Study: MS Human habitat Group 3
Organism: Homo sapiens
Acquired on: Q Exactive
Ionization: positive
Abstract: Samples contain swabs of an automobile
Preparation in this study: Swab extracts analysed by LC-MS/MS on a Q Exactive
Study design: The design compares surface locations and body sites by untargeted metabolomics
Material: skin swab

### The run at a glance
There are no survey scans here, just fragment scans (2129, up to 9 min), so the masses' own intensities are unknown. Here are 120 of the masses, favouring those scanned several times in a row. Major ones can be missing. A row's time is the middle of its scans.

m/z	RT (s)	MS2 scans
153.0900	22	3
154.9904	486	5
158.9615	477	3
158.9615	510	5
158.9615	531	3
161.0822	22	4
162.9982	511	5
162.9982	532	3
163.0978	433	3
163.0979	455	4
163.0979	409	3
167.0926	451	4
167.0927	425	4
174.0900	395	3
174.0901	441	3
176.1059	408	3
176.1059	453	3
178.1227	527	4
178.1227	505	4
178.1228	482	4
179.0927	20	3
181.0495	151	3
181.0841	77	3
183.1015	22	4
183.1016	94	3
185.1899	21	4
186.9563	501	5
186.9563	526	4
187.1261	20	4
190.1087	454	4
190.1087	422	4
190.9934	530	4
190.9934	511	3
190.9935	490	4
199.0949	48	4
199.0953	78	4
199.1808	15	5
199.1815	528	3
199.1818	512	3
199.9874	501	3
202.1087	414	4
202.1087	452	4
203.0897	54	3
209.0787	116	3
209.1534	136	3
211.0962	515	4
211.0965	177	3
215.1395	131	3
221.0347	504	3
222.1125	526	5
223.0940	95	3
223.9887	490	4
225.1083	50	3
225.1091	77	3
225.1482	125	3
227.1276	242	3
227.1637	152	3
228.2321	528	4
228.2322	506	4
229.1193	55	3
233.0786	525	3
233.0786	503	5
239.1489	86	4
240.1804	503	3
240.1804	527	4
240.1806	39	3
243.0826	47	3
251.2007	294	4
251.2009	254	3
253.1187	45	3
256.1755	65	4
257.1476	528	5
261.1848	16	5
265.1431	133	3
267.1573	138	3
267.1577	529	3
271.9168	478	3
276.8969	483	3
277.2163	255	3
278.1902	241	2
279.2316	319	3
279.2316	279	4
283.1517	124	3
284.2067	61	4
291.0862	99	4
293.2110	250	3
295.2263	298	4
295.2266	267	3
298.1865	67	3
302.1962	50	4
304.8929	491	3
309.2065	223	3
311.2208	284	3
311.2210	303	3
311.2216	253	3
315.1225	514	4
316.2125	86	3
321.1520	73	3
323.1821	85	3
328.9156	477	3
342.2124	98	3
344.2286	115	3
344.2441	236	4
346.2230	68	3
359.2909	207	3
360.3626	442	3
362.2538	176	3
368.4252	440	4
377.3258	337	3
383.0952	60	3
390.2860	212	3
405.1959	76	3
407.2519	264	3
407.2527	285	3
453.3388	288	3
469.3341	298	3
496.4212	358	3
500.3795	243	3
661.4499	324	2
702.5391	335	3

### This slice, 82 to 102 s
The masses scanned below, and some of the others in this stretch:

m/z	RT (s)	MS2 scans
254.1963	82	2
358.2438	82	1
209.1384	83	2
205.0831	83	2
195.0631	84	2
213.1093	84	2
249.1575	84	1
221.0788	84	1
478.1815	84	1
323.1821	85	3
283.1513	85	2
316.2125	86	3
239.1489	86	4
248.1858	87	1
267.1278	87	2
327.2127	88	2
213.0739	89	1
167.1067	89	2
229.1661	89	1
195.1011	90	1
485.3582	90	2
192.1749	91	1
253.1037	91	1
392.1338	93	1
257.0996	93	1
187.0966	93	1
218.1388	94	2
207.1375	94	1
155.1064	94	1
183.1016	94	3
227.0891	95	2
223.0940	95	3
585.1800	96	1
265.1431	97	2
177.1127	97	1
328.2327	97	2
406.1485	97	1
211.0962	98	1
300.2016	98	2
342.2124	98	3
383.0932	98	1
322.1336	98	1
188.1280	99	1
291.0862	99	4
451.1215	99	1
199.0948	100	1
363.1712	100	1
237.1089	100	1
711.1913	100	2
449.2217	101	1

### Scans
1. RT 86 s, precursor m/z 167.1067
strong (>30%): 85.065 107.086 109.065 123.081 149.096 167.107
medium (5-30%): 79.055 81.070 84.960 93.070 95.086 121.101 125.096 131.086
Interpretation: Composition C10H15O2+; not identified further. Estimated probability 1.00.
Peak assignments: 167.107 precursor | 149.096 C10H13O+ | 131.086 C10H11+ | 125.096 C8H13O+ | 121.101 C9H13+ | 109.065 C7H9O+ | 107.086 C8H11+ | 95.086 C7H11+ | 93.070 C7H9+ | 85.065 C5H9O+ | 81.070 C6H9+ | 79.055 C6H7+

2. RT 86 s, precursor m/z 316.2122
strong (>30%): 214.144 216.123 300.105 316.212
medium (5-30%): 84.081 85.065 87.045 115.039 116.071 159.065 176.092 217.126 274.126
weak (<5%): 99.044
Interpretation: Tentative composition C16H30NO5+. Estimated probability 0.56.
Peak assignments: 316.212 precursor | 216.123 C10H18NO4+ | 214.144 C11H20NO3+ | 176.092 C7H14NO4+ | 159.065 C7H11O4+ | 116.071 C5H10NO2+ | 115.039 C5H7O3+ | 99.044 C5H7O2+ | 87.045 C4H7O2+ | 85.065 C5H9O+ | 84.081 C5H10N+
Structure candidates for C16H29NO5 [M+H]+, most likely first: COC(=O)CCC(=O)OCCN1C(C)(C)CC(O)CC1(C)C, p=0.18 | C=C(CC(=O)OC)OOCCN1C(C)(C)CC(O)CC1(C)C, p=0.07 | CC1(C)CC(O)CC(C)(C)N1CCOC(=O)CCCC(=O)O (in silico), p=0.04 | something else, p=0.71

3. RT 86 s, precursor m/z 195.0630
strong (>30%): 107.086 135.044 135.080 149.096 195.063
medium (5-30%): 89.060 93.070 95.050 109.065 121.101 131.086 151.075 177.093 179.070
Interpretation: Tentative composition C8H12NaO4+. A better scan would help confirm this.

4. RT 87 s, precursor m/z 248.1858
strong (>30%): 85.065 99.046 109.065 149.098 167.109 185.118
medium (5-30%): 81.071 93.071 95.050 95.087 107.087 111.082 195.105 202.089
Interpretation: Composition C12H26NO4+; not identified further. A better scan would help confirm this. Much of the strong signal is not assigned to this ion.

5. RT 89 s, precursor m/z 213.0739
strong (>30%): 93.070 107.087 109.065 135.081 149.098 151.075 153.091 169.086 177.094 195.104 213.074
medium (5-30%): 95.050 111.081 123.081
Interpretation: Tentative composition C8H14NaO5+. Another ion of the same compound would help confirm this.

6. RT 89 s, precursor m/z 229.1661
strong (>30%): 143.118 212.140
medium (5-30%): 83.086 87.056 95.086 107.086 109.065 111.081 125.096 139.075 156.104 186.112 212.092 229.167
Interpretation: C10H21N4O2+; most likely C10H20N4O2 as [M+H]+. No structure assigned. A better scan would help confirm this. Estimated probability 0.75.
Peak assignments: 229.167 precursor | 212.140 C10H18N3O2+ | 143.118 C7H15N2O+ | 139.075 C8H11O2+ | 125.096 C8H13O+ | 111.081 C7H11O+ | 109.065 C7H9O+ | 107.086 C8H11+ | 95.086 C7H11+ | 87.056 C3H7N2O+ | 83.086 C6H11+
Structure candidates for C10H20N4O2 [M+H]+, most likely first: NCCCCCCNC(=O)N1CCNC1=O (in silico), p=0.15 | O=C1NCCCCCCNC(=O)NCCN1 (in silico), p=0.04 | something else, p=0.81

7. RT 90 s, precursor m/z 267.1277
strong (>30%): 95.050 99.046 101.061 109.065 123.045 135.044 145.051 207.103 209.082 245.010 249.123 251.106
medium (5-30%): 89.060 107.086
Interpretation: By mass alone: 109.065 C7H9O+, 107.086 C8H11+, 95.050 C6H7O+, 89.060 C4H9O2+. Commonly read as 89.060 (polyethylene glycol unit), though other structures fit.

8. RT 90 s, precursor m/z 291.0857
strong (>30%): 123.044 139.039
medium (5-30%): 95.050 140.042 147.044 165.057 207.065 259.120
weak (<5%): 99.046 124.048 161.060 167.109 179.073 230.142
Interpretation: [M+H]+ of C15H14O6; a weak lead is epicatechin, Oc1cc(O)c2c(c1)OC(c1ccc(O)c(O)c1)C(O)C2 or something close to it. A better scan would help confirm this. Estimated probability 0.64.
Peak assignments: 207.065 C11H11O4+ | 161.060 C10H9O2+ | 147.044 C9H7O2+ | 139.039 C7H7O3+ | 123.044 C7H7O2+ | 95.050 C6H7O+
Structure candidates for C15H14O6 [M+H]+, most likely first: epicatechin, Oc1cc(O)c2c(c1)OC(c1ccc(O)c(O)c1)C(O)C2, p=0.23 | something else, p=0.77

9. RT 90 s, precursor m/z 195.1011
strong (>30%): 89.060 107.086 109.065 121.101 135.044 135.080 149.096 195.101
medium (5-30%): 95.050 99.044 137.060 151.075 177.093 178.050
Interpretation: Composition C11H15O3+; not identified further. Estimated probability 1.00.
Peak assignments: 195.101 precursor | 151.075 C9H11O2+ | 149.096 C10H13O+ | 137.060 C8H9O2+ | 135.080 C9H11O+ | 135.044 C8H7O2+ | 121.101 C9H13+ | 109.065 C7H9O+ | 107.086 C8H11+ | 99.044 C5H7O2+ | 95.050 C6H7O+

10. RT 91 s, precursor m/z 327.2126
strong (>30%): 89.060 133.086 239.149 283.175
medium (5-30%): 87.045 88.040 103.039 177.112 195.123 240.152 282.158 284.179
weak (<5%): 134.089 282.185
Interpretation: C13H31N2O7+; most likely C13H27NO7 as [M+NH4]+. No structure assigned. Estimated probability 0.79.
Peak assignments: 283.175 C12H27O7+ | 239.149 C10H23O6+ | 195.123 C8H19O5+ | 177.112 C8H17O4+ | 103.039 C4H7O3+ | 89.060 C4H9O2+ | 88.040 C3H6NO2+ | 87.045 C4H7O2+

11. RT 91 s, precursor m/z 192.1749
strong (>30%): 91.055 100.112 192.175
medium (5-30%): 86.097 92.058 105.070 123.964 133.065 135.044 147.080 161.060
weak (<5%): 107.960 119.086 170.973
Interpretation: Tentatively Benzyl-triethylammonium, CC[N+](CC)(CC)Cc1ccccc1 (C13H22N, [M]+). This spectrum alone may not be enough to confirm it. Estimated probability 0.50.
Peak assignments: 192.175 precursor | 119.086 C9H11+ | 105.070 C8H9+ | 100.112 C6H14N+ | 91.055 C7H7+ | 86.097 C5H12N+
Structure candidates for C13H22N [M]+, most likely first: Benzyl-triethylammonium, CC[N+](CC)(CC)Cc1ccccc1, p=0.50 | something else, p=0.50

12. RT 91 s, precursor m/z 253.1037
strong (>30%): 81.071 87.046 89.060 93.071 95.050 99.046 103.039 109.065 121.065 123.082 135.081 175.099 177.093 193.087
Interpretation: By mass alone: 109.065 C7H9O+, 103.039 C4H7O3+, 95.050 C6H7O+, 89.060 C4H9O2+, 81.071 C6H9+. Commonly read as 89.060 (polyethylene glycol unit), though other structures fit.

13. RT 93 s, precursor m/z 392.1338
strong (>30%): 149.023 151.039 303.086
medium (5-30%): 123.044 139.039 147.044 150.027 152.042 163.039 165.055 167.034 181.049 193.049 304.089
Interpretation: C19H22NO8+; most likely C19H18O8 as [M+NH4]+. No structure assigned. Estimated probability 0.89.
Peak assignments: 303.086 C16H15O6+ | 193.049 C10H9O4+ | 181.049 C9H9O4+ | 167.034 C8H7O4+ | 165.055 C9H9O3+ | 163.039 C9H7O3+ | 151.039 C8H7O3+ | 149.023 C8H5O3+ | 147.044 C9H7O2+ | 139.039 C7H7O3+ | 123.044 C7H7O2+

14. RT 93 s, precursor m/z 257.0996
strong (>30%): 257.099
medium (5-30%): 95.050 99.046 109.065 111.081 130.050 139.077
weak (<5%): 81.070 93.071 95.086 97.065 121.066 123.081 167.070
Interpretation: Tentative composition C10H18NaO6+. Another ion of the same compound would help confirm this.

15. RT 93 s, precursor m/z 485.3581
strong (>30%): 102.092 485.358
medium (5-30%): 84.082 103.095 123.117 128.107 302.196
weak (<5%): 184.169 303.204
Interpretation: [M+H]+ of C26H48N2O6, probably CC1(C)CC(OC(=O)CCC(=O)OC2CC(C)(C)N(CCO)C(C)(C)C2)CC(C)(C)N1CCO. Estimated probability 0.72. Class: Piperidines.
Peak assignments: 485.358 precursor | 302.196 C15H28NO5+ (piece *OC(=O)CCC(=O)OC1CC(C)(C)N(CCO)C(C)(C)C1) | 184.169 C11H22NO+ (piece *C1CC(C)(C)N(CCO)C(C)(C)C1) | 128.107 C7H14NO+ | 123.117 C9H15+ | 102.092 C5H12NO+
Structure candidates for C26H48N2O6 [M+H]+, most likely first: CC1(C)CC(OC(=O)CCC(=O)OC2CC(C)(C)N(CCO)C(C)(C)C2)CC(C)(C)N1CCO, p=0.72 | CCON1C(C)(C)CC(OC(=O)CCC(=O)OC2CC(C)(C)N(OCC)C(C)(C)C2)CC1(C)C, p=0.04 | something else, p=0.24

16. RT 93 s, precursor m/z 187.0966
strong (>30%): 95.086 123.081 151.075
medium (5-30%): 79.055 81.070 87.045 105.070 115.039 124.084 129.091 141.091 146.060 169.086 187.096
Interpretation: Composition C9H15O4+; not identified further. Estimated probability 1.00.
Peak assignments: 187.096 precursor | 169.086 C9H13O3+ | 151.075 C9H11O2+ | 141.091 C8H13O2+ | 129.091 C7H13O2+ | 115.039 C5H7O3+ | 105.070 C8H9+ | 95.086 C7H11+ | 87.045 C4H7O2+ | 81.070 C6H9+ | 79.055 C6H7+

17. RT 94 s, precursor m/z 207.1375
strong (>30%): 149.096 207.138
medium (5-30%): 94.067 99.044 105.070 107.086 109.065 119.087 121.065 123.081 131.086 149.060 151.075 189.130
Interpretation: Composition C13H19O2+; not identified further. Estimated probability 1.00.
Peak assignments: 207.138 precursor | 151.075 C9H11O2+ | 149.096 C10H13O+ | 149.060 C9H9O2+ | 131.086 C10H11+ | 121.065 C8H9O+ | 109.065 C7H9O+ | 107.086 C8H11+ | 105.070 C8H9+ | 99.044 C5H7O2+

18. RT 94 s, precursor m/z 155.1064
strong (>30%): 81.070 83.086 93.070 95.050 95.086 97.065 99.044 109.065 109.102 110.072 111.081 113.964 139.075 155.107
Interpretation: Mass differences fit CH2O2 to 109.102, C2H6O to 109.065, C4H8 to 99.044, C2H4O2 to 95.086. By mass alone: 111.081 C7H11O+, 109.102 C8H13+, 109.065 C7H9O+, 99.044 C5H7O2+, 97.065 C6H9O+, 95.086 C7H11+, 95.050 C6H7O+, 93.070 C7H9+, 83.086 C6H11+, 81.070 C6H9+.

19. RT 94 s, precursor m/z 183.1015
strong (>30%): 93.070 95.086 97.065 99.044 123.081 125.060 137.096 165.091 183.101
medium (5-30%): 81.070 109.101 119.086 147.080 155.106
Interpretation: Composition C10H15O3+; not identified further. Estimated probability 1.00.
Peak assignments: 183.101 precursor | 165.091 C10H13O2+ | 155.106 C9H15O2+ | 147.080 C10H11O+ | 137.096 C9H13O+ | 125.060 C7H9O2+ | 119.086 C9H11+ | 109.101 C8H13+ | 99.044 C5H7O2+ | 97.065 C6H9O+ | 95.086 C7H11+ | 93.070 C7H9+ | 81.070 C6H9+

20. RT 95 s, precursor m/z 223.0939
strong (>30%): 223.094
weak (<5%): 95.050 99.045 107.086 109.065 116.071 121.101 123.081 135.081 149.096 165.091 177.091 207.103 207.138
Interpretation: By mass alone: 121.101 C9H13+, 116.071 C5H10NO2+, 109.065 C7H9O+, 107.086 C8H11+, 99.045 C5H7O2+, 95.050 C6H7O+.

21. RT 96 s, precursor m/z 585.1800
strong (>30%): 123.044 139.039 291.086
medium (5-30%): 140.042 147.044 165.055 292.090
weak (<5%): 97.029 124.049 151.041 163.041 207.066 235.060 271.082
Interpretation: Composition C26H33O15+; not identified further. Estimated probability 1.00. Class: Flavonoids.
Peak assignments: 291.086 C15H15O6+ | 271.082 C12H15O7+ | 235.060 C12H11O5+ | 207.066 C11H11O4+ | 165.055 C9H9O3+ | 147.044 C9H7O2+ | 139.039 C7H7O3+ | 123.044 C7H7O2+

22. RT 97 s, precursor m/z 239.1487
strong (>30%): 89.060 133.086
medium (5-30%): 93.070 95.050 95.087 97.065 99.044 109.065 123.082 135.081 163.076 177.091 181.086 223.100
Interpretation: Tentative composition C10H23O6+. Estimated probability 0.73.
Peak assignments: 135.081 C9H11O+ | 109.065 C7H9O+ | 99.044 C5H7O2+ | 97.065 C6H9O+ | 95.050 C6H7O+ | 93.070 C7H9+ | 89.060 C4H9O2+
Structure candidates for C10H22O6 [M+H]+, most likely first: pentaethylene glycol, OCCOCCOCCOCCOCCO, p=0.42 | 1,2,5,6-tetramethoxyhexane-3,4-diol, COCC(OC)C(O)C(O)C(COC)OC, p=0.04 | something else, p=0.54

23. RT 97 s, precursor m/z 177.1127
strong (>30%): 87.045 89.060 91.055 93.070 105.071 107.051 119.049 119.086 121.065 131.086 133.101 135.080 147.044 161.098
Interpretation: Composition C8H17O4+; not identified further. A better scan would help confirm this. Much of the strong signal is not assigned to this ion.

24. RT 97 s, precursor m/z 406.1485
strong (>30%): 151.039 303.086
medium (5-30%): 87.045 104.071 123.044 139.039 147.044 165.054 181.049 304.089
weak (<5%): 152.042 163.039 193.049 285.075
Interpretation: C20H24NO8+; most likely C20H23NO8 as [M+H]+. No structure assigned. Estimated probability 0.95. Class: Flavonoids.
Peak assignments: 303.086 C16H15O6+ | 285.075 C16H13O5+ | 193.049 C10H9O4+ | 181.049 C9H9O4+ | 165.054 C9H9O3+ | 151.039 C8H7O3+ | 147.044 C9H7O2+ | 139.039 C7H7O3+ | 123.044 C7H7O2+ | 104.071 C4H10NO2+ | 87.045 C4H7O2+
Structure candidates for C20H23NO8 [M+H]+, most likely first: O=C(O)CCCNCc1c(O)cc(O)c2c1OC(c1ccc(O)c(O)c1)C(O)C2 (in silico), p=0.20 | something else, p=0.80

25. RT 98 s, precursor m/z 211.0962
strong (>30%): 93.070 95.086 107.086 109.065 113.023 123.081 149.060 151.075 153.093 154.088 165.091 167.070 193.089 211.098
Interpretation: Composition C11H15O4+; not identified further. Estimated probability 0.91.
Peak assignments: 211.098 precursor | 167.070 C9H11O3+ | 165.091 C10H13O2+ | 151.075 C9H11O2+ | 149.060 C9H9O2+ | 113.023 C5H5O3+ | 109.065 C7H9O+ | 107.086 C8H11+ | 95.086 C7H11+ | 93.070 C7H9+

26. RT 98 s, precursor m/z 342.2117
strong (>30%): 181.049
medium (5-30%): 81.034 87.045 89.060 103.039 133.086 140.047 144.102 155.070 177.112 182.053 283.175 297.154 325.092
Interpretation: Tentative composition C14H32NO8+. Estimated probability 0.67.
Peak assignments: 297.154 C12H25O8+ | 283.175 C12H27O7+ | 181.049 C9H9O4+ | 177.112 C8H17O4+ | 155.070 C8H11O3+ | 103.039 C4H7O3+ | 89.060 C4H9O2+ | 87.045 C4H7O2+ | 81.034 C5H5O+

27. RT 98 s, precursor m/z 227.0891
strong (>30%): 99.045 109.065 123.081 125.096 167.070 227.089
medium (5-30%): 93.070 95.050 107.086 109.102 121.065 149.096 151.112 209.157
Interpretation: C9H16NaO5+; most likely C9H16O5 as [M+Na]+. No structure assigned. Another ion of the same compound would help confirm this. Estimated probability 0.90.
Peak assignments: 227.089 precursor | 167.070 C9H11O3+ | 125.096 C8H13O+ | 121.065 C8H9O+ | 109.102 C8H13+ | 109.065 C7H9O+ | 107.086 C8H11+ | 99.045 C5H7O2+ | 95.050 C6H7O+ | 93.070 C7H9+

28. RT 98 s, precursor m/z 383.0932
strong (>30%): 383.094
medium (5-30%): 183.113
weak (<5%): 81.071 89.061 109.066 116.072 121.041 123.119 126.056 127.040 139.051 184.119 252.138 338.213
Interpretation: Not annotated.

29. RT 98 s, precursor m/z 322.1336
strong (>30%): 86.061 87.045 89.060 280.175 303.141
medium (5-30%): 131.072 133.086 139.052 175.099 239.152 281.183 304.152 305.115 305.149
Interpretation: By mass alone: 89.060 C4H9O2+, 87.045 C4H7O2+, 86.061 C4H8NO+. Commonly read as 89.060 (polyethylene glycol unit), though other structures fit.

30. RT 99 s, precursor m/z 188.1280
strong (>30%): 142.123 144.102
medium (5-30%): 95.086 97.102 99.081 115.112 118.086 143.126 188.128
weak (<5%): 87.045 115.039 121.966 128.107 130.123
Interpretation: C9H18NO3+; most likely C9H17NO3 as [M+H]+. No structure assigned. Estimated probability 0.91.
Peak assignments: 188.128 precursor | 144.102 C7H14NO2+ | 142.123 C8H16NO+ | 130.123 C7H16NO+ | 128.107 C7H14NO+ | 118.086 C5H12NO2+ | 115.112 C7H15O+ | 115.039 C5H7O3+ | 99.081 C6H11O+ | 97.102 C7H13+ | 95.086 C7H11+

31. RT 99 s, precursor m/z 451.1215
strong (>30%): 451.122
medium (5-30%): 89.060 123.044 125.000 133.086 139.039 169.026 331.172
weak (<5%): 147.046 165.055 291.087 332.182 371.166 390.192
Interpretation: Mass differences fit SO3 to 371.166. By mass alone: 89.060 C4H9O2+. Commonly read as 89.060 (polyethylene glycol unit), though other structures fit.

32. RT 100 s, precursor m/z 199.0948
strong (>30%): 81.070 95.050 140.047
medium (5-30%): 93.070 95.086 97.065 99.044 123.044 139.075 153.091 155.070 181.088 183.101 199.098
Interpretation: Unknown.

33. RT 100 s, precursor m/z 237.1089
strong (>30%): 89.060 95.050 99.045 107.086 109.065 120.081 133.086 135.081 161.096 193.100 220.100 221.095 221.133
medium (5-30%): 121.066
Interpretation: By mass alone: 109.065 C7H9O+, 107.086 C8H11+, 99.045 C5H7O2+, 95.050 C6H7O+, 89.060 C4H9O2+. Commonly read as 89.060 (polyethylene glycol unit), though other structures fit.

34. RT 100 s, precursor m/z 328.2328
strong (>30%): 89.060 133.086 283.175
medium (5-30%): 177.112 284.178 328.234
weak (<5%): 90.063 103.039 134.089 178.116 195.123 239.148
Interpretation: Tentatively CCOCCOCCOCCOCCOCCOCCO (C14H30O7, [M+NH4]+). Estimated probability 0.62.
Peak assignments: 328.234 precursor | 283.175 C12H27O7+ | 239.148 C10H23O6+ | 195.123 C8H19O5+ | 177.112 C8H17O4+ | 89.060 C4H9O2+
Structure candidates for C14H30O7 [M+NH4]+, most likely first: CCOCCOCCOCCOCCOCCOCCO, p=0.62 | something else, p=0.38

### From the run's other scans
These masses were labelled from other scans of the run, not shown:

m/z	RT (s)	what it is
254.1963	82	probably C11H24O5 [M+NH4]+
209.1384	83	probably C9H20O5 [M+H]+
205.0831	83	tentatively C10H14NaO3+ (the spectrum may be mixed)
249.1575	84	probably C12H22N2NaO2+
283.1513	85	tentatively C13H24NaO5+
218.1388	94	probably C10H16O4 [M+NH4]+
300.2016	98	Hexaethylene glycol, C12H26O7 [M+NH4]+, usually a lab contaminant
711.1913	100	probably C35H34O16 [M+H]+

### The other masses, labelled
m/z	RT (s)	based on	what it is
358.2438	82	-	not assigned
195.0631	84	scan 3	tentatively C8H12NaO4+
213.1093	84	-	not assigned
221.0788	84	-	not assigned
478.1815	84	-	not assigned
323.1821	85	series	likely a PEG-type polymer or detergent, one of a series 44.026 Da apart in neutral mass
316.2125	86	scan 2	tentatively C16H30NO5+
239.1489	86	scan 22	tentatively C10H23O6+, in a PEG-type series, so probably a contaminant
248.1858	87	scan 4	probably C12H26NO4+ (the spectrum may be mixed)
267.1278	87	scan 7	not assigned
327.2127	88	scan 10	probably C13H27NO7 [M+NH4]+
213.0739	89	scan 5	tentatively C8H14NaO5+
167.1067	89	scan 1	C10H15O2+
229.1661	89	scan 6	probably C10H20N4O2 [M+H]+
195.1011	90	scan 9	C11H15O3+
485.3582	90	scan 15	likely CC1(C)CC(OC(=O)CCC(=O)OC2CC(C)(C)N(CCO)C(C)(C)C2)CC(C)(C)N1CCO, C26H48N2O6 [M+H]+, usually a lab contaminant
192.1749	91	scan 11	tentatively Benzyl-triethylammonium, C13H22N [M]+, usually a lab contaminant
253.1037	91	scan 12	not assigned
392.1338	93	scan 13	probably C19H18O8 [M+NH4]+
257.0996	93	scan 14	tentatively C10H18NaO6+
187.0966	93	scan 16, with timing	probably [M+H-H2O]+ of the molecule that gives 227.0891 (C9H16O5)
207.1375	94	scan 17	C13H19O2+
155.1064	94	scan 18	not assigned
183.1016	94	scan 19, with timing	probably [M+H-H2O]+ of the molecule that gives 218.1388 (C10H16O4)
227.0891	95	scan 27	probably C9H16O5 [M+Na]+
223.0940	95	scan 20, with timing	probably [M+Na]+ of the molecule that gives 218.1388 (C10H16O4)
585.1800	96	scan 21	C26H33O15+
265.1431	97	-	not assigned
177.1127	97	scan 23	probably C8H17O4+ (the spectrum may be mixed)
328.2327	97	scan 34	tentatively CCOCCOCCOCCOCCOCCOCCO, C14H30O7 [M+NH4]+, usually a lab contaminant
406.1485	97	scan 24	probably C20H23NO8 [M+H]+
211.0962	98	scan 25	C11H15O4+
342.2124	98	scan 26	tentatively C14H32NO8+, in a PEG-type series, so probably a contaminant
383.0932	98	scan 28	not assigned
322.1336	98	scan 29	not assigned
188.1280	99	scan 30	probably C9H17NO3 [M+H]+
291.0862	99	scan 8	tentatively epicatechin or an isomer, C15H14O6 [M+H]+
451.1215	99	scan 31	not assigned
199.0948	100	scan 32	not assigned
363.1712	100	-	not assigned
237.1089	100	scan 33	not assigned
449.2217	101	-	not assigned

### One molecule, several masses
- At 94 s, 3 masses probably come from one molecule, C10H16O4: 218.1388 [M+NH4]+, 223.0940 [M+Na]+ and 183.1016 [M+H-H2O]+.
- At 95 s, 2 masses probably come from one molecule, C9H16O5: 227.0891 [M+Na]+ and 187.0966 [M+H-H2O]+.